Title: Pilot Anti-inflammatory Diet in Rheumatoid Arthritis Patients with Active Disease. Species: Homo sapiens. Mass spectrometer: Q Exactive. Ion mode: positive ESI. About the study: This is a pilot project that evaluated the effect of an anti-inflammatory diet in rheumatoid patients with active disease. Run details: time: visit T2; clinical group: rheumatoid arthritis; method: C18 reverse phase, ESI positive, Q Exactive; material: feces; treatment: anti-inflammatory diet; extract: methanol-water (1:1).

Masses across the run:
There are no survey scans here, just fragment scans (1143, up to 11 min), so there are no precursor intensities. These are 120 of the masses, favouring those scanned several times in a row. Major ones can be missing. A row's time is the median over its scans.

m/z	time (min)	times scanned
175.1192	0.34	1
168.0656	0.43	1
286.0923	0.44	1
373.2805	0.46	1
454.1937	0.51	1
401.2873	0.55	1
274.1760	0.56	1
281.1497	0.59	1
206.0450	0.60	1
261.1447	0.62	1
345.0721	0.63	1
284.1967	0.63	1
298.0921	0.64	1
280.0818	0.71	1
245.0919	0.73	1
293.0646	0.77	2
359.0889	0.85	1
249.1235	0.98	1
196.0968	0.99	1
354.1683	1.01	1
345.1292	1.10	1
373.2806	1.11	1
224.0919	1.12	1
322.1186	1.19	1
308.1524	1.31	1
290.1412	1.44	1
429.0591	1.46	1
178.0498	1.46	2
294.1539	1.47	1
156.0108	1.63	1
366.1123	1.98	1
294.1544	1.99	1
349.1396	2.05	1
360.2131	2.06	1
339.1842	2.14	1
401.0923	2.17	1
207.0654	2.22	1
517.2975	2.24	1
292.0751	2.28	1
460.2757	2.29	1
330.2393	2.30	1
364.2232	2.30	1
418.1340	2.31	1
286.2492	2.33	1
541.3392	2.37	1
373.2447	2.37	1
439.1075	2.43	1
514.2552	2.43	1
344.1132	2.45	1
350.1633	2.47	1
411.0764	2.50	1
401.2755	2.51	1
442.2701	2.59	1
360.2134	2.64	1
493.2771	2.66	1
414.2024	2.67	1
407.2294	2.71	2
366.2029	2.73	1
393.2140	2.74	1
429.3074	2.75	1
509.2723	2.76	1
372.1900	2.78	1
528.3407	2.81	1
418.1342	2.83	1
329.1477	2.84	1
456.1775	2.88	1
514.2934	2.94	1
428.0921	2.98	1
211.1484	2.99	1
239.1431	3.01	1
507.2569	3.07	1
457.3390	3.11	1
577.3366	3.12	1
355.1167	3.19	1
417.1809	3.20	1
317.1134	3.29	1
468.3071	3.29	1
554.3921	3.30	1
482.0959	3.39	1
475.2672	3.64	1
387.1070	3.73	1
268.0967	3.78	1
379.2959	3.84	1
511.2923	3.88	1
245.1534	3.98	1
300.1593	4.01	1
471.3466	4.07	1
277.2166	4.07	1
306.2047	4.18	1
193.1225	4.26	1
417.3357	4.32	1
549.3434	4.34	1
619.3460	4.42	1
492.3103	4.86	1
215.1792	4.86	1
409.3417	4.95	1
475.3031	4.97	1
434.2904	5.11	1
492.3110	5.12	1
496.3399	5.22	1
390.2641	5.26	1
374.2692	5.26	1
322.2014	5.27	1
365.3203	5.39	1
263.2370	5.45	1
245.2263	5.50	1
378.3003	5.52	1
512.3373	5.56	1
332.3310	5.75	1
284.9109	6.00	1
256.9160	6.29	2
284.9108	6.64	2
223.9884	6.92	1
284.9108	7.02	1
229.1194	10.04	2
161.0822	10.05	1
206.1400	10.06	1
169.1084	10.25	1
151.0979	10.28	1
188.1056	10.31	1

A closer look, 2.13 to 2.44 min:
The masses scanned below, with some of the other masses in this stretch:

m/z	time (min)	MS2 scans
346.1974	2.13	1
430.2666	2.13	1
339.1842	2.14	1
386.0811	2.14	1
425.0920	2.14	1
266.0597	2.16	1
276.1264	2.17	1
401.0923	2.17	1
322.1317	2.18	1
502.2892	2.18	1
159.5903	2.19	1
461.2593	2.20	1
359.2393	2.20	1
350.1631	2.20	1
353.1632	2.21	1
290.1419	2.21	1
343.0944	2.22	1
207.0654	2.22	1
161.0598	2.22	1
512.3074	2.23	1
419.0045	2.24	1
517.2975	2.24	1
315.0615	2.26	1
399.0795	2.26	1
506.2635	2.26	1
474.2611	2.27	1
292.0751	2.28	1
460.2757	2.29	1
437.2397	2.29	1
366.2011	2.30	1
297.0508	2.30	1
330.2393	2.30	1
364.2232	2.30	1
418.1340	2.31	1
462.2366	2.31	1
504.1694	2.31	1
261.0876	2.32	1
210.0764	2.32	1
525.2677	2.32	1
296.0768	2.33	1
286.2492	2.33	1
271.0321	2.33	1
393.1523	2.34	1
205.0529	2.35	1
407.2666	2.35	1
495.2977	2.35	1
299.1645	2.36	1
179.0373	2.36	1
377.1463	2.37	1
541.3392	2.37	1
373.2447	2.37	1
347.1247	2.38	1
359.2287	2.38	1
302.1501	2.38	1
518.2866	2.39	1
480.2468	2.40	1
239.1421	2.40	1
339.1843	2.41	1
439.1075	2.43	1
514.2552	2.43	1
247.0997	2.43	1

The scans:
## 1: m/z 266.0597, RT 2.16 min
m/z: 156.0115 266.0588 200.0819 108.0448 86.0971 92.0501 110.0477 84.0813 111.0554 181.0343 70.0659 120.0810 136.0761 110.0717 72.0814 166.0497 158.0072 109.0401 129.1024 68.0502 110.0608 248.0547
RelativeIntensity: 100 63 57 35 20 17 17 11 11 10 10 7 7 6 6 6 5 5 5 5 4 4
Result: Ion C11H12N3O3S+, likely [M+H]+ of C11H11N3O3S; structure open. Class: Benzene and substituted derivatives.
Peak formulas, by exact mass: 68.0502 C4H6N+ (C7H6N2O3S lost); 70.0659 C4H8N+ (C7H4N2O3S lost); 92.0501 C6H6N+ (C5H6N2O3S lost); 108.0448 C6H6NO+ (C5H6N2O2S lost); 109.0401 C5H5N2O+ (C6H7NO2S lost); 110.0477 C5H6N2O+•; 110.0608 C6H8NO+ (C5H4N2O2S lost); 110.0717 C5H8N3+ (C6H4O3S lost); 111.0554 C5H7N2O+ (C6H5NO2S lost); 120.0810 C8H10N+ (C3H2N2O3S lost); 136.0761 C8H10NO+ (C3H2N2O2S lost); 156.0115 C6H6NO2S+ (C5H6N2O lost); 166.0497 C8H8NO3+ (C3H4N2S lost); 200.0819 C11H10N3O+ (H2O2S lost); 266.0588 precursor
Ranked candidates for C11H11N3O3S [M+H]+: 5-Hydroxysulfapyridine, Nc1ccc(S(=O)(=O)Nc2ccc(O)cn2)cc1 35%; Nc1ccc(S(=O)(=O)Nc2ncccc2O)cc1 (in silico) 5%; none of these 60%

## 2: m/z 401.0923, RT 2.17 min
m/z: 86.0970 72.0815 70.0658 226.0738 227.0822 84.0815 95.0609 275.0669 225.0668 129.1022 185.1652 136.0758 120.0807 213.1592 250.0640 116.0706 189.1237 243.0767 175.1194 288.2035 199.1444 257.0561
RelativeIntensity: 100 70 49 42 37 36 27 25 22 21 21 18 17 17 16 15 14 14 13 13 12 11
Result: Fragments with one fitting formula: 136.0758 C8H10NO+, 129.1022 C6H13N2O+, 120.0807 C8H10N+, 116.0706 C5H10NO2+, 95.0609 C5H7N2+, 86.0970 C5H12N+, 84.0815 C5H10N+, 72.0815 C4H10N+, 70.0658 C4H8N+. Commonly read as 136.0758 (tyrosine immonium), 120.0807 (phenylalanine immonium), 86.0970 (leucine or isoleucine immonium), though other structures fit. Ranked ion formulas (unconfirmed): C18H17N4O5S+ 0.12. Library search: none.

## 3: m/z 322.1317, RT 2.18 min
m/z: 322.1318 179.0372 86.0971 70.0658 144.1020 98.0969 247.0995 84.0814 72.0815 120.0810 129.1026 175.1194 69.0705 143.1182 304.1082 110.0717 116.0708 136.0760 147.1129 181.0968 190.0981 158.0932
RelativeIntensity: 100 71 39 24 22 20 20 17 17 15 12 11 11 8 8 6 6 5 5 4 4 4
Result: Ion C16H21ClN3O2+, likely [M+H]+ of C16H20ClN3O2; structure open. Class: Quinolines and derivatives.
Peak formulas, by exact mass: 69.0705 C5H9+; 70.0658 C4H8N+; 72.0815 C4H10N+; 84.0814 C5H10N+; 86.0971 C5H12N+; 98.0969 C6H12N+; 110.0717 C5H8N3+; 116.0708 C5H10NO2+; 120.0810 C8H10N+; 129.1026 C6H13N2O+ (C10H8ClNO lost); 136.0760 C8H10NO+ (C8H11ClN2O lost); 143.1182 C7H15N2O+ (C9H6ClNO lost); 144.1020 C7H14NO2+ (C9H7ClN2 lost); 147.1129 C6H15N2O2+ (C10H6ClN lost); 158.0932 C6H12N3O2+ (C10H9Cl lost); 179.0372 C9H8ClN2+ (C7H13NO2 lost); 181.0968 C9H13N2O2+ (C7H8ClN lost); 190.0981 C10H12N3O+ (C6H9ClO lost); 247.0995 C14H16ClN2+ (C2H5NO2 lost); 322.1318 precursor
Ranked candidates for C16H20ClN3O2 [M+H]+: CC(CCCNC(=O)CO)Nc1ccnc2cc(Cl)ccc12 15%; CC(CCCNCC(=O)O)Nc1ccnc2cc(Cl)ccc12 (in silico) 13%; none of these 72%

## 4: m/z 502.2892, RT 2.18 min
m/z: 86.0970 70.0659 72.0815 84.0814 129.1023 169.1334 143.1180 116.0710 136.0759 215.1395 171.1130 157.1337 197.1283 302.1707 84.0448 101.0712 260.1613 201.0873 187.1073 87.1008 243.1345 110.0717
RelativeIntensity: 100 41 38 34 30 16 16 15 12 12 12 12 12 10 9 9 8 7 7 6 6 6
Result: Ion formula probably C22H40N5O8+.
Peak formulas, by exact mass: 70.0659 C4H8N+; 72.0815 C4H10N+; 84.0448 C4H6NO+; 84.0814 C5H10N+; 86.0970 C5H12N+; 101.0712 C4H9N2O+; 110.0717 C5H8N3+; 116.0710 C5H10NO2+; 129.1023 C6H13N2O+; 136.0759 C8H10NO+; 143.1180 C7H15N2O+; 157.1337 C8H17N2O+; 169.1334 C9H17N2O+; 171.1130 C8H15N2O2+; 187.1073 C8H15N2O3+; 197.1283 C10H17N2O2+; 201.0873 C8H13N2O4+; 215.1395 C10H19N2O3+; 243.1345 C11H19N2O4+; 260.1613 C11H22N3O4+; 302.1707 C13H24N3O5+

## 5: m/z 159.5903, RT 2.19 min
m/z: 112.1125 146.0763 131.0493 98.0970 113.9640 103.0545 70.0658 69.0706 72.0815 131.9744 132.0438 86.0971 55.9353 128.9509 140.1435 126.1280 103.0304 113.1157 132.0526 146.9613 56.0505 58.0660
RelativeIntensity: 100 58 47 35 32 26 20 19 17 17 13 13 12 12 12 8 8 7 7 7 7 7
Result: No confident formula. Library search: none.

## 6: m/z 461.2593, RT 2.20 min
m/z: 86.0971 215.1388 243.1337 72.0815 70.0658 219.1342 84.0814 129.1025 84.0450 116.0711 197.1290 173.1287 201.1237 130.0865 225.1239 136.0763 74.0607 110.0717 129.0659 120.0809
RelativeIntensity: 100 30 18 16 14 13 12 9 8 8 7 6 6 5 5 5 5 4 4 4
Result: Composition C20H37N4O8+; not identified further.
Peak formulas, by exact mass: 70.0658 C4H8N+; 72.0815 C4H10N+; 74.0607 C3H8NO+; 84.0450 C4H6NO+; 84.0814 C5H10N+; 86.0971 C5H12N+; 110.0717 C5H8N3+; 116.0711 C5H10NO2+; 120.0809 C8H10N+; 129.0659 C5H9N2O2+; 129.1025 C6H13N2O+; 130.0865 C6H12NO2+; 136.0763 C8H10NO+; 173.1287 C8H17N2O2+; 197.1290 C10H17N2O2+; 201.1237 C9H17N2O3+; 215.1388 C10H19N2O3+; 219.1342 C9H19N2O4+; 225.1239 C11H17N2O3+; 243.1337 C11H19N2O4+

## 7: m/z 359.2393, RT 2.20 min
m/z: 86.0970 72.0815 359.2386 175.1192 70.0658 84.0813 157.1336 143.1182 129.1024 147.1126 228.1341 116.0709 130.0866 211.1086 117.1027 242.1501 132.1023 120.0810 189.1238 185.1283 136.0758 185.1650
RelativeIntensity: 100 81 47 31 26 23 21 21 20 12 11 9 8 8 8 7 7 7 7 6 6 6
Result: Ion C15H31N6O4+, likely [M+H]+ of C15H30N6O4; structure open.
Peak formulas, by exact mass: 70.0658 C4H8N+; 72.0815 C4H10N+; 84.0813 C5H10N+; 86.0970 C5H12N+; 116.0709 C5H10NO2+; 117.1027 C5H13N2O+; 120.0810 C8H10N+; 129.1024 C6H13N2O+; 130.0866 C6H12NO2+; 132.1023 C6H14NO2+; 136.0758 C8H10NO+; 143.1182 C7H15N2O+; 147.1126 C6H15N2O2+; 157.1336 C8H17N2O+; 175.1192 C6H15N4O2+ (C9H16N2O2 lost); 185.1283 C9H17N2O2+ (C6H14N4O2 lost); 185.1650 C10H21N2O+ (C5H10N4O3 lost); 189.1238 C8H17N2O3+ (C7H14N4O lost); 211.1086 C10H15N2O3+ (C5H16N4O lost); 228.1341 C10H18N3O3+ (C5H13N3O lost); 242.1501 C11H20N3O3+ (C4H11N3O lost); 359.2386 precursor

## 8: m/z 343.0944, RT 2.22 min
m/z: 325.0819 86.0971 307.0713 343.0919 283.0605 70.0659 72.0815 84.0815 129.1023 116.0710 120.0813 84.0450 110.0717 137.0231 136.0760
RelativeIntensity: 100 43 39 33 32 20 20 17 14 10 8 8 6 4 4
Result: Fragments with one fitting formula: 129.1023 C6H13N2O+, 120.0813 C8H10N+, 116.0710 C5H10NO2+, 110.0717 C5H8N3+, 86.0971 C5H12N+, 84.0815 C5H10N+, 84.0450 C4H6NO+, 72.0815 C4H10N+. Commonly read as 86.0971 (leucine or isoleucine immonium), 84.0815 (lysine or pipecolate immonium), though other structures fit. No confident formula. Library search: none.

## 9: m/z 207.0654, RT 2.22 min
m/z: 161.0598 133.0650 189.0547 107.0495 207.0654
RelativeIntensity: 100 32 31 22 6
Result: Ion C11H11O4+, likely [M+H]+ of C11H10O4; structure open.
Peak formulas, by exact mass: 107.0495 C7H7O+ (C4H4O3 lost); 133.0650 C9H9O+ (C2H2O3 lost); 161.0598 C10H9O2+ (CH2O2 lost); 189.0547 C11H9O3+ (H2O lost); 207.0654 precursor

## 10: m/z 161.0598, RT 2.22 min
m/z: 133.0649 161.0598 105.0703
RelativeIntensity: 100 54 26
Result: Composition C10H9O2+; not identified further.
Peak formulas, by exact mass: 105.0703 C8H9+ (C2O2 lost); 133.0649 C9H9O+ (CO lost); 161.0598 precursor

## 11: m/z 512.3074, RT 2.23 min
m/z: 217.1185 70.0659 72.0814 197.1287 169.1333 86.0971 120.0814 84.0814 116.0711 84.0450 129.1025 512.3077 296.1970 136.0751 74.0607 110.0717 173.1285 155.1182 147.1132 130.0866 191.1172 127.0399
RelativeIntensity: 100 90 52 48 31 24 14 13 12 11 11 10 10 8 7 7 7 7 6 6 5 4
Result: Ion C24H42N5O7+, likely [M+H]+ of C24H41N5O7; structure open. Class: Polypeptides.
Peak formulas, by exact mass: 70.0659 C4H8N+; 72.0814 C4H10N+; 74.0607 C3H8NO+; 84.0450 C4H6NO+; 84.0814 C5H10N+; 86.0971 C5H12N+; 110.0717 C5H8N3+; 116.0711 C5H10NO2+; 120.0814 C8H10N+; 127.0399 C6H7O3+; 129.1025 C6H13N2O+; 130.0866 C6H12NO2+; 136.0751 C8H10NO+; 147.1132 C6H15N2O2+; 155.1182 C8H15N2O+; 169.1333 C9H17N2O+; 173.1285 C8H17N2O2+; 197.1287 C10H17N2O2+; 217.1185 C9H17N2O4+; 296.1970 C15H26N3O3+; 512.3077 precursor

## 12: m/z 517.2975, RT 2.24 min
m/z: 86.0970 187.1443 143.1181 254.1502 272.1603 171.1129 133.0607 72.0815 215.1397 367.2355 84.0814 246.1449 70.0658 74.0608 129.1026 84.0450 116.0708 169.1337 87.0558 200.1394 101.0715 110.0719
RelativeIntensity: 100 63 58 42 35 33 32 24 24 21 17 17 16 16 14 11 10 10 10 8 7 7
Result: Ion C22H41N6O8+, likely [M+H]+ of C22H40N6O8; structure open.
Peak formulas, by exact mass: 70.0658 C4H8N+; 72.0815 C4H10N+; 74.0608 C3H8NO+; 84.0450 C4H6NO+; 84.0814 C5H10N+; 86.0970 C5H12N+; 87.0558 C3H7N2O+; 101.0715 C4H9N2O+; 110.0719 C5H8N3+; 116.0708 C5H10NO2+; 129.1026 C6H13N2O+; 133.0607 C4H9N2O3+; 143.1181 C7H15N2O+; 169.1337 C9H17N2O+; 171.1129 C8H15N2O2+; 187.1443 C9H19N2O2+; 200.1394 C9H18N3O2+; 215.1397 C10H19N2O3+; 246.1449 C10H20N3O4+; 254.1502 C12H20N3O3+; 272.1603 C12H22N3O4+; 367.2355 C18H31N4O4+ (C4H10N2O4 lost)

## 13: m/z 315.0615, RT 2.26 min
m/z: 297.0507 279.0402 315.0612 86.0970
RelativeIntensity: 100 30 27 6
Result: Ion C15H11N2O6+, likely [M+H]+ of C15H10N2O6; structure open.
Peak formulas, by exact mass: 297.0507 C15H9N2O5+ (H2O lost); 315.0612 precursor

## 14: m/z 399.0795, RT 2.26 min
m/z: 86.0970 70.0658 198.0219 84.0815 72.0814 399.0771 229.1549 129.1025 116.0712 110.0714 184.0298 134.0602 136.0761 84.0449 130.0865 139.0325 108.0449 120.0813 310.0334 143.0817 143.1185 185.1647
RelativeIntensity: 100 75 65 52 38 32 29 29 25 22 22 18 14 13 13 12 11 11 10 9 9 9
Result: Fragments with one fitting formula: 143.1185 C7H15N2O+, 143.0817 C6H11N2O2+, 136.0761 C8H10NO+, 130.0865 C6H12NO2+, 129.1025 C6H13N2O+, 120.0813 C8H10N+, 116.0712 C5H10NO2+, 110.0714 C5H8N3+, 108.0449 C6H6NO+, 86.0970 C5H12N+, 84.0815 C5H10N+, 84.0449 C4H6NO+, 72.0814 C4H10N+, 70.0658 C4H8N+. Commonly read as 110.0714 (histidine immonium), 86.0970 (leucine or isoleucine immonium), 84.0815 (lysine or pipecolate immonium), though other structures fit. Ranked ion formulas (unconfirmed): C23H15N2O3S+ 0.37; C15H19N4O5S2+ 0.26. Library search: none.

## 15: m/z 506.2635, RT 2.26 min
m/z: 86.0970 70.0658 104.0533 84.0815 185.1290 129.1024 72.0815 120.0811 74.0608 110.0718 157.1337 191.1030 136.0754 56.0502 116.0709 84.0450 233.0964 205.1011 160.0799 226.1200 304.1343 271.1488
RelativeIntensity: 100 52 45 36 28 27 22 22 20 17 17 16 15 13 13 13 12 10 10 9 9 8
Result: Fragments with one fitting formula: 157.1337 C8H17N2O+, 129.1024 C6H13N2O+, 120.0811 C8H10N+, 116.0709 C5H10NO2+, 110.0718 C5H8N3+, 86.0970 C5H12N+, 84.0815 C5H10N+, 84.0450 C4H6NO+, 74.0608 C3H8NO+, 72.0815 C4H10N+, 70.0658 C4H8N+. Commonly read as 120.0811 (phenylalanine immonium), 110.0718 (histidine immonium), 86.0970 (leucine or isoleucine immonium), though other structures fit. No confident formula. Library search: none.

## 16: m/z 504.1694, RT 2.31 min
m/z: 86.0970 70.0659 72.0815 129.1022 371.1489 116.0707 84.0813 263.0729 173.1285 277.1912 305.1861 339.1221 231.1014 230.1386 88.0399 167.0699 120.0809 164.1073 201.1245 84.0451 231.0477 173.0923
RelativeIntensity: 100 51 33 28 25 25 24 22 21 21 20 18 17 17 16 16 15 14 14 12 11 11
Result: Fragments with one fitting formula: 173.1285 C8H17N2O2+, 173.0923 C7H13N2O3+, 164.1073 C10H14NO+, 129.1022 C6H13N2O+, 120.0809 C8H10N+, 116.0707 C5H10NO2+, 88.0399 C3H6NO2+, 86.0970 C5H12N+, 84.0813 C5H10N+, 84.0451 C4H6NO+, 72.0815 C4H10N+. Commonly read as 86.0970 (leucine or isoleucine immonium), 84.0813 (lysine or pipecolate immonium), though other structures fit. No confident formula. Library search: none.

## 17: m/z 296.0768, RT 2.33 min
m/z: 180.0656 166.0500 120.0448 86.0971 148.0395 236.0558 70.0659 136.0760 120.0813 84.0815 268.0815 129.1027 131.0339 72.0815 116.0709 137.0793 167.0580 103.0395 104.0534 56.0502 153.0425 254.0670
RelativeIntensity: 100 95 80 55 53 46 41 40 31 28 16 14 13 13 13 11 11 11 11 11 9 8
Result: Ion C13H14NO7+, likely [M+H]+ of C13H13NO7; structure open.
Peak formulas, by exact mass: 56.0502 C3H6N+; 70.0659 C4H8N+; 84.0815 C5H10N+; 103.0395 C4H7O3+ (C9H7NO4 lost); 116.0709 C5H10NO2+ (C8H4O5 lost); 120.0448 C7H6NO+ (C6H8O6 lost); 120.0813 C8H10N+ (C5H4O7 lost); 131.0339 C5H7O4+ (C8H7NO3 lost); 136.0760 C8H10NO+ (C5H4O6 lost); 148.0395 C8H6NO2+ (C5H8O5 lost); 166.0500 C8H8NO3+ (C5H6O4 lost); 167.0580 C8H9NO3+•; 180.0656 C9H10NO3+ (C4H4O4 lost); 236.0558 C11H10NO5+ (C2H4O2 lost); 254.0670 C11H12NO6+ (C2H2O lost); 268.0815 C12H14NO6+ (CO lost)

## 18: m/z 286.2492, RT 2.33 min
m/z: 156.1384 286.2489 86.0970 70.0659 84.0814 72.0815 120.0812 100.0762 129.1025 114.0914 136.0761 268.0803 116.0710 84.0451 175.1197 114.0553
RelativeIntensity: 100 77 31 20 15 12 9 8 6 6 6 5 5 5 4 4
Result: Ion C15H32N3O2+, likely [M+H]+ of C15H31N3O2; structure open.
Peak formulas, by exact mass: 70.0659 C4H8N+; 72.0815 C4H10N+; 84.0451 C4H6NO+; 84.0814 C5H10N+; 86.0970 C5H12N+; 100.0762 C5H10NO+ (C10H22N2O lost); 114.0553 C5H8NO2+ (C10H24N2 lost); 114.0914 C6H12NO+ (C9H20N2O lost); 116.0710 C5H10NO2+ (C10H22N2 lost); 120.0812 C8H10N+; 129.1025 C6H13N2O+ (C9H19NO lost); 136.0761 C8H10NO+; 156.1384 C9H18NO+ (C6H14N2O lost); 286.2489 precursor

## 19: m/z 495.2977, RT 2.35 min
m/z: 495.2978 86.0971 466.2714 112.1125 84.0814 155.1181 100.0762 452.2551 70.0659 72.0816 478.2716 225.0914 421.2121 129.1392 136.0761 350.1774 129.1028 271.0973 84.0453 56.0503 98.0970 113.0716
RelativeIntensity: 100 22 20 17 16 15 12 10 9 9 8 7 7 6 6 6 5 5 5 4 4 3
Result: Ion C28H39N4O4+, likely [M+H]+ of C28H38N4O4; structure open. Class: Macrolactams.
Peak formulas, by exact mass: 56.0503 C3H6N+; 70.0659 C4H8N+; 72.0816 C4H10N+; 84.0453 C4H6NO+; 84.0814 C5H10N+; 86.0971 C5H12N+; 98.0970 C6H12N+; 100.0762 C5H10NO+; 112.1125 C7H14N+; 113.0716 C5H9N2O+; 129.1028 C6H13N2O+; 129.1392 C7H17N2+; 136.0761 C8H10NO+; 155.1181 C8H15N2O+; 225.0914 C15H13O2+; 350.1774 C25H22N2+•; 421.2121 C25H29N2O4+ (C3H10N2 lost); 452.2551 C26H34N3O4+ (C2H5N lost); 466.2714 C27H36N3O4+ (CH3N lost); 478.2716 C28H36N3O4+ (NH3 lost); 495.2978 precursor
Ranked candidates for C28H38N4O4 [M+H]+: O=C1CC2NCCCNCCCCN(CCCN1)C(=O)CCc1ccc(O)c(c1)Oc1ccc2cc1 (in silico) 17%; O=C1CC2NCCCNCCCCN(CCCN1)C(=O)C(Cc1ccc(O)cc1)c1cc2ccc1O (in silico) 3%; none of these 80%

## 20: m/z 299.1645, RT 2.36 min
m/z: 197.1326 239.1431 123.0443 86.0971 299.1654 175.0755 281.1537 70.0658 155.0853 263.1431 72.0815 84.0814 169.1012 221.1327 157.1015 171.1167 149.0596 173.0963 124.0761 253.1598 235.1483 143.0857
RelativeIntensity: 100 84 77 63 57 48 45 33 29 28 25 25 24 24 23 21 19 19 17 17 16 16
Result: Neutral losses: H2O to 281.1537, 2 H2O to 263.1431, CH2O2 to 253.1598, C2H4O2 to 239.1431. Fragments with one fitting formula: 171.1167 C13H15+, 169.1012 C13H13+, 157.1015 C12H13+, 155.0853 C12H11+, 143.0857 C11H11+, 124.0761 C7H10NO+, 123.0443 C7H7O2+, 86.0971 C5H12N+, 84.0814 C5H10N+, 72.0815 C4H10N+, 70.0658 C4H8N+. Commonly read as 86.0971 (leucine or isoleucine immonium), 84.0814 (lysine or pipecolate immonium), 70.0658 (proline immonium), though other structures fit. No confident formula. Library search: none.

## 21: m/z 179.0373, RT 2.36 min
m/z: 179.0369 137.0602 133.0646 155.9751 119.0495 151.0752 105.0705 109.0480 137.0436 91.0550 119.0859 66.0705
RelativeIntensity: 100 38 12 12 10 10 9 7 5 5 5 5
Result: No confident formula. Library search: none.

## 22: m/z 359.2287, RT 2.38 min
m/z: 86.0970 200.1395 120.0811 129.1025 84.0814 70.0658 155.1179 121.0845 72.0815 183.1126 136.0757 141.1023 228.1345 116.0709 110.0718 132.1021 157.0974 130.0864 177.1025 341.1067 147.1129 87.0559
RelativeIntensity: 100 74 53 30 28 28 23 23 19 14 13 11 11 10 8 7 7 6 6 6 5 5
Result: Ion C16H31N4O5+, likely [M+H]+ of C16H30N4O5; structure open.
Peak formulas, by exact mass: 70.0658 C4H8N+; 72.0815 C4H10N+; 84.0814 C5H10N+; 86.0970 C5H12N+; 87.0559 C3H7N2O+; 110.0718 C5H8N3+; 116.0709 C5H10NO2+; 120.0811 C8H10N+; 129.1025 C6H13N2O+; 130.0864 C6H12NO2+; 132.1021 C6H14NO2+; 136.0757 C8H10NO+; 141.1023 C7H13N2O+; 147.1129 C6H15N2O2+; 155.1179 C8H15N2O+; 157.0974 C7H13N2O2+; 177.1025 C10H13N2O+; 183.1126 C9H15N2O2+ (C7H16N2O3 lost); 200.1395 C9H18N3O2+ (C7H13NO3 lost); 228.1345 C10H18N3O3+ (C6H13NO2 lost)

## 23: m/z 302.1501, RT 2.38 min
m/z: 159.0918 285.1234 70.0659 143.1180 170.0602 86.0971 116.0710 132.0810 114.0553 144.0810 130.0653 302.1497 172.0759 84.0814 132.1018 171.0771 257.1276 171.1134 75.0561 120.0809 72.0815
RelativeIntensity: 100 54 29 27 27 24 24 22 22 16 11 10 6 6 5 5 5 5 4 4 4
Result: C16H19N3O3, [M+H]+: trp-pro or an isomer (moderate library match). NC(Cc1c[nH]c2ccccc12)C(=O)N1CCCC1C(=O)O. Class: Organic acids and derivatives > Carboxylic acids and derivatives.
Peak formulas, by exact mass: 132.0810 C9H10N+ (C7H10N2O3 lost); 144.0810 C10H10N+ (C6H10N2O3 lost); 159.0918 C10H11N2+ (C6H9NO3 lost); 170.0602 C11H8NO+ (C5H12N2O2 lost); 285.1234 C16H17N2O3+ (NH3 lost); 302.1497 precursor

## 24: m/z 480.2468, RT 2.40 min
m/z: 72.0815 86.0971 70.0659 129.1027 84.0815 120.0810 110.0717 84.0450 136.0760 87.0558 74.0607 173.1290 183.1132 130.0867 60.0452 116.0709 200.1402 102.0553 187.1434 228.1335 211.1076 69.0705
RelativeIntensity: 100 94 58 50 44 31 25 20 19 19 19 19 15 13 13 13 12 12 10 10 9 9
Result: Ion C25H35N3NaO5+, likely [M+Na]+ of C25H35N3O5; structure open. Another ion of the same compound would help confirm this.
Peak formulas, by exact mass: 60.0452 C2H6NO+; 69.0705 C5H9+; 70.0659 C4H8N+; 72.0815 C4H10N+; 74.0607 C3H8NO+; 84.0450 C4H6NO+; 84.0815 C5H10N+; 86.0971 C5H12N+; 87.0558 C3H7N2O+; 102.0553 C4H8NO2+; 110.0717 C5H8N3+; 116.0709 C5H10NO2+; 120.0810 C8H10N+; 129.1027 C6H13N2O+; 130.0867 C6H12NO2+; 136.0760 C8H10NO+; 173.1290 C8H17N2O2+; 183.1132 C9H15N2O2+; 200.1402 C9H18N3O2+; 211.1076 C10H15N2O3+

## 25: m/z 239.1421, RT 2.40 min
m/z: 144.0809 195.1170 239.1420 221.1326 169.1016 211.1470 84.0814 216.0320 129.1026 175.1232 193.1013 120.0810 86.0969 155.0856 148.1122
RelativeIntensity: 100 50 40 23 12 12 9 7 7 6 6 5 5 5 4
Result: Ion formula probably C17H19O+. A better scan would help confirm this.

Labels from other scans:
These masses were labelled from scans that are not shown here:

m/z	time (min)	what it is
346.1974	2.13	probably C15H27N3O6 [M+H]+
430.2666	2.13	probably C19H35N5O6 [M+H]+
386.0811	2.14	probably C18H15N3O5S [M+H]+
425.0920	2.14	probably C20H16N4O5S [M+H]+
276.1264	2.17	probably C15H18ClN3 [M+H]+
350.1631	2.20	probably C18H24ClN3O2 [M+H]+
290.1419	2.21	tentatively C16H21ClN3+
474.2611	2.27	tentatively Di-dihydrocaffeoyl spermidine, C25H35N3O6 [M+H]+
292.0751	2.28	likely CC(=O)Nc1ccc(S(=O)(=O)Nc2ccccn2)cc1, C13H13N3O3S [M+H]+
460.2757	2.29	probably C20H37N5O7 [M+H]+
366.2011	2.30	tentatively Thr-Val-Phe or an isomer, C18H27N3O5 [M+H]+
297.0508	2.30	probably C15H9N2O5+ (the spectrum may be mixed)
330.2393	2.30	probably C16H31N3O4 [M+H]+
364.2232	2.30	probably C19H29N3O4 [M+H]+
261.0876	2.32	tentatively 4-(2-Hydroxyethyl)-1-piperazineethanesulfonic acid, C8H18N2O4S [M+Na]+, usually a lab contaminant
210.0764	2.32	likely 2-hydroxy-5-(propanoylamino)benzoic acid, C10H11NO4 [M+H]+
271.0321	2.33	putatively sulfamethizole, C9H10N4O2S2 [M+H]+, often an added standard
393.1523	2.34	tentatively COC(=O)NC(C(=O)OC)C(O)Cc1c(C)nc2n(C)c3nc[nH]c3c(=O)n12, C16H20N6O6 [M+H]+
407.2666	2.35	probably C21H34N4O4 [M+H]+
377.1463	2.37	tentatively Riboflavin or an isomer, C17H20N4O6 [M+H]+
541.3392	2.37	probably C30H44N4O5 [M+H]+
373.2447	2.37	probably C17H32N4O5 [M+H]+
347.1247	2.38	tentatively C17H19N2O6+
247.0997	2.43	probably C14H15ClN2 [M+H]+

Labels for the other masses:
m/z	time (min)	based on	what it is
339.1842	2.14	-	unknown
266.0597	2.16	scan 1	probably C11H11N3O3S [M+H]+
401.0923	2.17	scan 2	unknown
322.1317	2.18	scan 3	probably C16H20ClN3O2 [M+H]+
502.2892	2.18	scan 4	tentatively C22H40N5O8+
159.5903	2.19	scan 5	unknown
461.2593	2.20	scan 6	C20H37N4O8+
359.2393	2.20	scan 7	probably C15H30N6O4 [M+H]+
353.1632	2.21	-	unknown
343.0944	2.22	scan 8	unknown
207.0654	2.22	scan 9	probably C11H10O4 [M+H]+
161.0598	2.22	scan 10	C10H9O2+
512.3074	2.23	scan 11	probably C24H41N5O7 [M+H]+
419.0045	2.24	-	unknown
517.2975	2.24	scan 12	probably C22H40N6O8 [M+H]+
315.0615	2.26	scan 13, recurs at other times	probably C15H10N2O6 [M+H]+ (perhaps background, or a peak's tail)
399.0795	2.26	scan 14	unknown
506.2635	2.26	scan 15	unknown
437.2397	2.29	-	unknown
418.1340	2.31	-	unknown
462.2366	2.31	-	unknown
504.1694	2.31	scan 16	unknown
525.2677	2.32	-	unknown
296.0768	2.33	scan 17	probably C13H13NO7 [M+H]+
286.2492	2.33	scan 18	probably C15H31N3O2 [M+H]+
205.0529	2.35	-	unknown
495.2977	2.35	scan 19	probably C28H38N4O4 [M+H]+
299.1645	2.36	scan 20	unknown
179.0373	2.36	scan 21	unknown
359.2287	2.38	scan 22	probably C16H30N4O5 [M+H]+
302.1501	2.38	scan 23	tentatively trp-pro or an isomer, C16H19N3O3 [M+H]+
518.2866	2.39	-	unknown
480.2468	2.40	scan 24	probably C25H35N3O5 [M+Na]+
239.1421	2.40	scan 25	tentatively C17H19O+
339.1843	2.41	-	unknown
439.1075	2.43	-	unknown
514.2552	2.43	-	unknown